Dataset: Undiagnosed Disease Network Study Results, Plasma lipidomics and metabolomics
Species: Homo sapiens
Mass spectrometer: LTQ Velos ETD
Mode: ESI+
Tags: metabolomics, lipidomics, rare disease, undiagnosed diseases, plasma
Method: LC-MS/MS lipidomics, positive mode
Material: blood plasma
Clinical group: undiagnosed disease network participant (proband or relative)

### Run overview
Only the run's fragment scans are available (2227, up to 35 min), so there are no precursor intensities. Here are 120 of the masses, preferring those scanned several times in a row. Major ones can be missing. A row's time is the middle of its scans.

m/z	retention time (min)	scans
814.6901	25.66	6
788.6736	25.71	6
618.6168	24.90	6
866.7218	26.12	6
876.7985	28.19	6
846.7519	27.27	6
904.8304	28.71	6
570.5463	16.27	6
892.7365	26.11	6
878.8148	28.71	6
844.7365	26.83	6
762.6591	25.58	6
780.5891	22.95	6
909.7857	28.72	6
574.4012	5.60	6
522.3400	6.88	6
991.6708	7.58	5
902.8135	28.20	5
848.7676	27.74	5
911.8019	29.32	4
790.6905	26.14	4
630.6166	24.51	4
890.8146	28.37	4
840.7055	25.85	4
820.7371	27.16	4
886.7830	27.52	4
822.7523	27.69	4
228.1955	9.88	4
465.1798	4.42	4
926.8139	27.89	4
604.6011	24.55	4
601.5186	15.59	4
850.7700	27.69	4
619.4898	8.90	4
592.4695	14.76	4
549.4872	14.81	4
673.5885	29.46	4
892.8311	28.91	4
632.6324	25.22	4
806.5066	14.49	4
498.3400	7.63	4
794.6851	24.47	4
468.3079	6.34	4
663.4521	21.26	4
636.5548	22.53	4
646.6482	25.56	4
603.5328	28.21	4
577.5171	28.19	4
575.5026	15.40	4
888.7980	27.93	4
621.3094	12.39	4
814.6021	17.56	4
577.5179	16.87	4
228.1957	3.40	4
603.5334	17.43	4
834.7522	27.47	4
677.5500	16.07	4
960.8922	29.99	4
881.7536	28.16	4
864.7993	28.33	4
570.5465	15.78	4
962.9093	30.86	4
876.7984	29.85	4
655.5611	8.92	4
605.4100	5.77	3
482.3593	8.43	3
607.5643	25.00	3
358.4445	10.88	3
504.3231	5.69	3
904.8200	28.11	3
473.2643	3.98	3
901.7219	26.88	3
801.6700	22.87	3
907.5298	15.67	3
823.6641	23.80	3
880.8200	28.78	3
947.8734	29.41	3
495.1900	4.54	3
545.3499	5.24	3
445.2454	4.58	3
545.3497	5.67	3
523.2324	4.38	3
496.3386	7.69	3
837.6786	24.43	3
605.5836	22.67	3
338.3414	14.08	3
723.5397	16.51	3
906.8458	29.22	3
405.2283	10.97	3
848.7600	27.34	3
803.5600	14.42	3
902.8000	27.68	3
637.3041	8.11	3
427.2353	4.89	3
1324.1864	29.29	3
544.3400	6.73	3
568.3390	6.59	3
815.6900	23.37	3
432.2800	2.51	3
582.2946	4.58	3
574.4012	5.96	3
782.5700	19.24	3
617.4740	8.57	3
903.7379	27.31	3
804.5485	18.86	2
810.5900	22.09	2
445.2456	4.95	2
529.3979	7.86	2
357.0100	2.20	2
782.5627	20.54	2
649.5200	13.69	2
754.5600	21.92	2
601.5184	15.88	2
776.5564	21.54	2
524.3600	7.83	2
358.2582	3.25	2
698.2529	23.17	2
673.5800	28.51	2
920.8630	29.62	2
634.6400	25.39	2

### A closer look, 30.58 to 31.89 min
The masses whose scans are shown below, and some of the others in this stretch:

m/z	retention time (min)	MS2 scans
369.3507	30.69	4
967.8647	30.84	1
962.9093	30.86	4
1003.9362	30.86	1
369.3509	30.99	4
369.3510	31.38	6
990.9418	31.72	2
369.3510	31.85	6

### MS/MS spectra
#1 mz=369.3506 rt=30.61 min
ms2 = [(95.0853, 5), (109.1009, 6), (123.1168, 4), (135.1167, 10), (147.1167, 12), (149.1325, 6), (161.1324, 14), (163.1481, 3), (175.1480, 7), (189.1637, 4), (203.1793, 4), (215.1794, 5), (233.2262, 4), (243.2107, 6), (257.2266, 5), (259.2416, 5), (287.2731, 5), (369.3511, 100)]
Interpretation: Ion formula C27H45+; adduct and structure open. Estimated probability 1.00.
Fragment ions: 95.0853 C7H11+; 109.1009 C8H13+; 123.1168 C9H15+; 135.1167 C10H15+; 147.1167 C11H15+; 149.1325 C11H17+; 161.1324 C12H17+; 163.1481 C12H19+; 175.1480 C13H19+ (loss of C14H26); 189.1637 C14H21+ (loss of C13H24); 203.1793 C15H23+ (loss of C12H22); 215.1794 C16H23+ (loss of C11H22); 233.2262 C17H29+ (loss of C10H16); 243.2107 C18H27+ (loss of C9H18); 257.2266 C19H29+ (loss of C8H16); 259.2416 C19H31+ (loss of C8H14); 287.2731 C21H35+ (loss of C6H10); 369.3511 C27H45+ (precursor)

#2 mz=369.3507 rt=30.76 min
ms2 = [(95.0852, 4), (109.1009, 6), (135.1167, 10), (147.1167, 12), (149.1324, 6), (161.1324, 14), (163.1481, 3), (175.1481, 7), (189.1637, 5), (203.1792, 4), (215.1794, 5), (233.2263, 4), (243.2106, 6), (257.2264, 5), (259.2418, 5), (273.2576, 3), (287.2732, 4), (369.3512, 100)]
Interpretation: Ion formula C27H45+; adduct and structure open. Estimated probability 1.00.
Fragment ions: 95.0852 C7H11+; 109.1009 C8H13+; 135.1167 C10H15+; 147.1167 C11H15+; 149.1324 C11H17+; 161.1324 C12H17+; 163.1481 C12H19+; 175.1481 C13H19+ (loss of C14H26); 189.1637 C14H21+ (loss of C13H24); 203.1792 C15H23+ (loss of C12H22); 215.1794 C16H23+ (loss of C11H22); 233.2263 C17H29+ (loss of C10H16); 243.2106 C18H27+ (loss of C9H18); 257.2264 C19H29+ (loss of C8H16); 259.2418 C19H31+ (loss of C8H14); 273.2576 C20H33+ (loss of C7H12); 287.2732 C21H35+ (loss of C6H10); 369.3512 C27H45+ (precursor)

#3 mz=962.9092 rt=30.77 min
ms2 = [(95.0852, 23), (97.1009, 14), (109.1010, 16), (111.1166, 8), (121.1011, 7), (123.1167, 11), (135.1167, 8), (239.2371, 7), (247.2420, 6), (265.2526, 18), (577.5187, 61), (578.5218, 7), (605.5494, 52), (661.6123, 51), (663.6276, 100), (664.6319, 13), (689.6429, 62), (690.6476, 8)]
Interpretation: Lipid: TG 58:1 (C61H116O6, [M+NH4]+).
Fragment ions: 95.0852 C7H11+; 97.1009 C7H13+; 109.1010 C8H13+; 111.1166 C8H15+; 121.1011 C9H13+; 123.1167 C9H15+; 135.1167 C10H15+; 239.2371 C16H31O+; 247.2420 C18H31+; 265.2526 C18H33O+; 577.5187 C37H69O4+; 605.5494 C39H73O4+; 661.6123 C43H81O4+; 663.6276 C43H83O4+; 689.6429 C45H85O4+

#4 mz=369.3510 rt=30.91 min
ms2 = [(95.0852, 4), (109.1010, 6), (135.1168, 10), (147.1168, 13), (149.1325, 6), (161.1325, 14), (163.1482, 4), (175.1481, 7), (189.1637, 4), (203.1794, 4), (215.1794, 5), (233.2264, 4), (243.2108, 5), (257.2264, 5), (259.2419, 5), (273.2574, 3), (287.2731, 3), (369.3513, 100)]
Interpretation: Ion formula C27H45+; adduct and structure open. Estimated probability 1.00. Likely class: Steroids and steroid derivatives.
Fragment ions: 95.0852 C7H11+; 109.1010 C8H13+; 135.1168 C10H15+; 147.1168 C11H15+; 149.1325 C11H17+; 161.1325 C12H17+; 163.1482 C12H19+; 175.1481 C13H19+ (loss of C14H26); 189.1637 C14H21+ (loss of C13H24); 203.1794 C15H23+ (loss of C12H22); 215.1794 C16H23+ (loss of C11H22); 233.2264 C17H29+ (loss of C10H16); 243.2108 C18H27+ (loss of C9H18); 257.2264 C19H29+ (loss of C8H16); 259.2419 C19H31+ (loss of C8H14); 273.2574 C20H33+ (loss of C7H12); 287.2731 C21H35+ (loss of C6H10); 369.3513 C27H45+ (precursor)

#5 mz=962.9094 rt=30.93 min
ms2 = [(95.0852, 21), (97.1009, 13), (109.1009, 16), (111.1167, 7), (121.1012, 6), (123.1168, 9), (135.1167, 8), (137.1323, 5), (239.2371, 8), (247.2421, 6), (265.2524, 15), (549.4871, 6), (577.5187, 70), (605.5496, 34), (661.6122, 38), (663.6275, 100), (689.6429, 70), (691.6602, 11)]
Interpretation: Level 3: TG 58:1 | C61H116O6 | [M+NH4]+.
Fragment ions: 95.0852 C7H11+; 97.1009 C7H13+; 109.1009 C8H13+; 111.1167 C8H15+; 121.1012 C9H13+; 123.1168 C9H15+; 135.1167 C10H15+; 137.1323 C10H17+; 239.2371 C16H31O+; 247.2421 C18H31+; 265.2524 C18H33O+; 549.4871 C35H65O4+; 577.5187 C37H69O4+; 605.5496 C39H73O4+; 661.6122 C43H81O4+; 663.6275 C43H83O4+; 689.6429 C45H85O4+; 691.6602 C45H87O4+

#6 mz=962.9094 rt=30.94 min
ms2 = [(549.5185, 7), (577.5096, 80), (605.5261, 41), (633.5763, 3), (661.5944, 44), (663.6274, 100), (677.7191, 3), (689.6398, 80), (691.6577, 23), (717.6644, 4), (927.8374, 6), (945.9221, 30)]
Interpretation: Lipid: TG 58:1 (C61H116O6, [M+NH4]+).
Fragment ions: 663.6274 C43H83O4+; 691.6577 C45H87O4+

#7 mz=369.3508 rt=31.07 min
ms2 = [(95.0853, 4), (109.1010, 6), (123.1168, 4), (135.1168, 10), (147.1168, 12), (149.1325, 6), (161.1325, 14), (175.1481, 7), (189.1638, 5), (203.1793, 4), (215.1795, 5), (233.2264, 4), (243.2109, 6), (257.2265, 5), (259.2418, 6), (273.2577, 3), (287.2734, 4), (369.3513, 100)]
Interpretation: Ion formula C27H45+; adduct and structure open. Estimated probability 1.00.
Fragment ions: 95.0853 C7H11+; 109.1010 C8H13+; 123.1168 C9H15+; 135.1168 C10H15+; 147.1168 C11H15+; 149.1325 C11H17+; 161.1325 C12H17+; 175.1481 C13H19+ (loss of C14H26); 189.1638 C14H21+ (loss of C13H24); 203.1793 C15H23+ (loss of C12H22); 215.1795 C16H23+ (loss of C11H22); 233.2264 C17H29+ (loss of C10H16); 243.2109 C18H27+ (loss of C9H18); 257.2265 C19H29+ (loss of C8H16); 259.2418 C19H31+ (loss of C8H14); 273.2577 C20H33+ (loss of C7H12); 287.2734 C21H35+ (loss of C6H10); 369.3513 C27H45+ (precursor)

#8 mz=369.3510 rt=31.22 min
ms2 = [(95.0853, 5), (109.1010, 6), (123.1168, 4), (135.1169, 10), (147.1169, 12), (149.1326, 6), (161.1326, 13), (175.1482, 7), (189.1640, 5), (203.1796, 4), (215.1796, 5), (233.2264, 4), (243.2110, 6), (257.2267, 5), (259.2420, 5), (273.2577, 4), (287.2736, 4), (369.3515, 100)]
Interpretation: Ion formula C27H45+; adduct and structure open. Estimated probability 1.00. Likely class: Steroids and steroid derivatives.
Fragment ions: 95.0853 C7H11+; 109.1010 C8H13+; 123.1168 C9H15+; 135.1169 C10H15+; 147.1169 C11H15+; 149.1326 C11H17+; 161.1326 C12H17+; 175.1482 C13H19+ (loss of C14H26); 189.1640 C14H21+ (loss of C13H24); 203.1796 C15H23+ (loss of C12H22); 215.1796 C16H23+ (loss of C11H22); 233.2264 C17H29+ (loss of C10H16); 243.2110 C18H27+ (loss of C9H18); 257.2267 C19H29+ (loss of C8H16); 259.2420 C19H31+ (loss of C8H14); 273.2577 C20H33+ (loss of C7H12); 287.2736 C21H35+ (loss of C6H10); 369.3515 C27H45+ (precursor)

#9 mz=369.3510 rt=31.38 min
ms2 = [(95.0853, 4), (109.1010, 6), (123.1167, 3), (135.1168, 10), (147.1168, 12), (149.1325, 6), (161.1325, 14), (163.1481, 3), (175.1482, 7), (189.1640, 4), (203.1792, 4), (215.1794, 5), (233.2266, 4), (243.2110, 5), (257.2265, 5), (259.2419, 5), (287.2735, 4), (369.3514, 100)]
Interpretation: Ion formula C27H45+; adduct and structure open. Estimated probability 1.00.
Fragment ions: 95.0853 C7H11+; 109.1010 C8H13+; 123.1167 C9H15+; 135.1168 C10H15+; 147.1168 C11H15+; 149.1325 C11H17+; 161.1325 C12H17+; 163.1481 C12H19+; 175.1482 C13H19+ (loss of C14H26); 189.1640 C14H21+ (loss of C13H24); 203.1792 C15H23+ (loss of C12H22); 215.1794 C16H23+ (loss of C11H22); 233.2266 C17H29+ (loss of C10H16); 243.2110 C18H27+ (loss of C9H18); 257.2265 C19H29+ (loss of C8H16); 259.2419 C19H31+ (loss of C8H14); 287.2735 C21H35+ (loss of C6H10); 369.3514 C27H45+ (precursor)

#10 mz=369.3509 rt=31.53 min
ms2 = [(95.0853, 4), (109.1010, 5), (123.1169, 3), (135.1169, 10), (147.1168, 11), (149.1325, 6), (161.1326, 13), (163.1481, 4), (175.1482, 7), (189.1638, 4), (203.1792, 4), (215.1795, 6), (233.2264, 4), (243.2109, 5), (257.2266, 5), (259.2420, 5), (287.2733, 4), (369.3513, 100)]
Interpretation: Ion formula C27H45+; adduct and structure open. Estimated probability 1.00.
Fragment ions: 95.0853 C7H11+; 109.1010 C8H13+; 123.1169 C9H15+; 135.1169 C10H15+; 147.1168 C11H15+; 149.1325 C11H17+; 161.1326 C12H17+; 163.1481 C12H19+; 175.1482 C13H19+ (loss of C14H26); 189.1638 C14H21+ (loss of C13H24); 203.1792 C15H23+ (loss of C12H22); 215.1795 C16H23+ (loss of C11H22); 233.2264 C17H29+ (loss of C10H16); 243.2109 C18H27+ (loss of C9H18); 257.2266 C19H29+ (loss of C8H16); 259.2420 C19H31+ (loss of C8H14); 287.2733 C21H35+ (loss of C6H10); 369.3513 C27H45+ (precursor)

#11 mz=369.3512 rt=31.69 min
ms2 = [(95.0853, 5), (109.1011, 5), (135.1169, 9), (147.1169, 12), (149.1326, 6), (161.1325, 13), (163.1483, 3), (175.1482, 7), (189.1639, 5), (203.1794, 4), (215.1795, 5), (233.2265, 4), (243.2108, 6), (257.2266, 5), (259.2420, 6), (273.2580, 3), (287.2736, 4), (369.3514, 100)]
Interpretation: Ion formula C27H45+; adduct and structure open. Estimated probability 1.00.
Fragment ions: 95.0853 C7H11+; 109.1011 C8H13+; 135.1169 C10H15+; 147.1169 C11H15+; 149.1326 C11H17+; 161.1325 C12H17+; 163.1483 C12H19+; 175.1482 C13H19+ (loss of C14H26); 189.1639 C14H21+ (loss of C13H24); 203.1794 C15H23+ (loss of C12H22); 215.1795 C16H23+ (loss of C11H22); 233.2265 C17H29+ (loss of C10H16); 243.2108 C18H27+ (loss of C9H18); 257.2266 C19H29+ (loss of C8H16); 259.2420 C19H31+ (loss of C8H14); 273.2580 C20H33+ (loss of C7H12); 287.2736 C21H35+ (loss of C6H10); 369.3514 C27H45+ (precursor)

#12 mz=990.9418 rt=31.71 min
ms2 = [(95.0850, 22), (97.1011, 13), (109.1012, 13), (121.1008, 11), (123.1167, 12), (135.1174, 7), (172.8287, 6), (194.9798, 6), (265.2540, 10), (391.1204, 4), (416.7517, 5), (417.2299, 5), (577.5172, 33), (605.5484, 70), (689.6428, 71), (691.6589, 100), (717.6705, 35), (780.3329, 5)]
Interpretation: Lipid: TG 60:1 (C63H120O6, [M+NH4]+).
Fragment ions: 95.0850 C7H11+; 97.1011 C7H13+; 109.1012 C8H13+; 121.1008 C9H13+; 123.1167 C9H15+; 135.1174 C10H15+; 577.5172 C37H69O4+; 605.5484 C39H73O4+; 689.6428 C45H85O4+; 691.6589 C45H87O4+

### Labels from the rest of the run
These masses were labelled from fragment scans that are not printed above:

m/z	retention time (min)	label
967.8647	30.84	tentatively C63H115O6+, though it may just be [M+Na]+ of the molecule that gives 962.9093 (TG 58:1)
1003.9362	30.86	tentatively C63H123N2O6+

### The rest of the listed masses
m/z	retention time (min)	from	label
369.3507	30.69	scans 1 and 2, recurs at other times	C27H45+ (perhaps background, or a peak's tail)
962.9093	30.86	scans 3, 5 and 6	TG 58:1, C61H116O6 [M+NH4]+
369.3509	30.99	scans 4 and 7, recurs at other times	C27H45+ (perhaps background, or a peak's tail)
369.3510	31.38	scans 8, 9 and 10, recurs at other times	C27H45+ (perhaps background, or a peak's tail)
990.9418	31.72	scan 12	TG 60:1, C63H120O6 [M+NH4]+
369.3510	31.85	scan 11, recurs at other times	C27H45+ (perhaps background, or a peak's tail)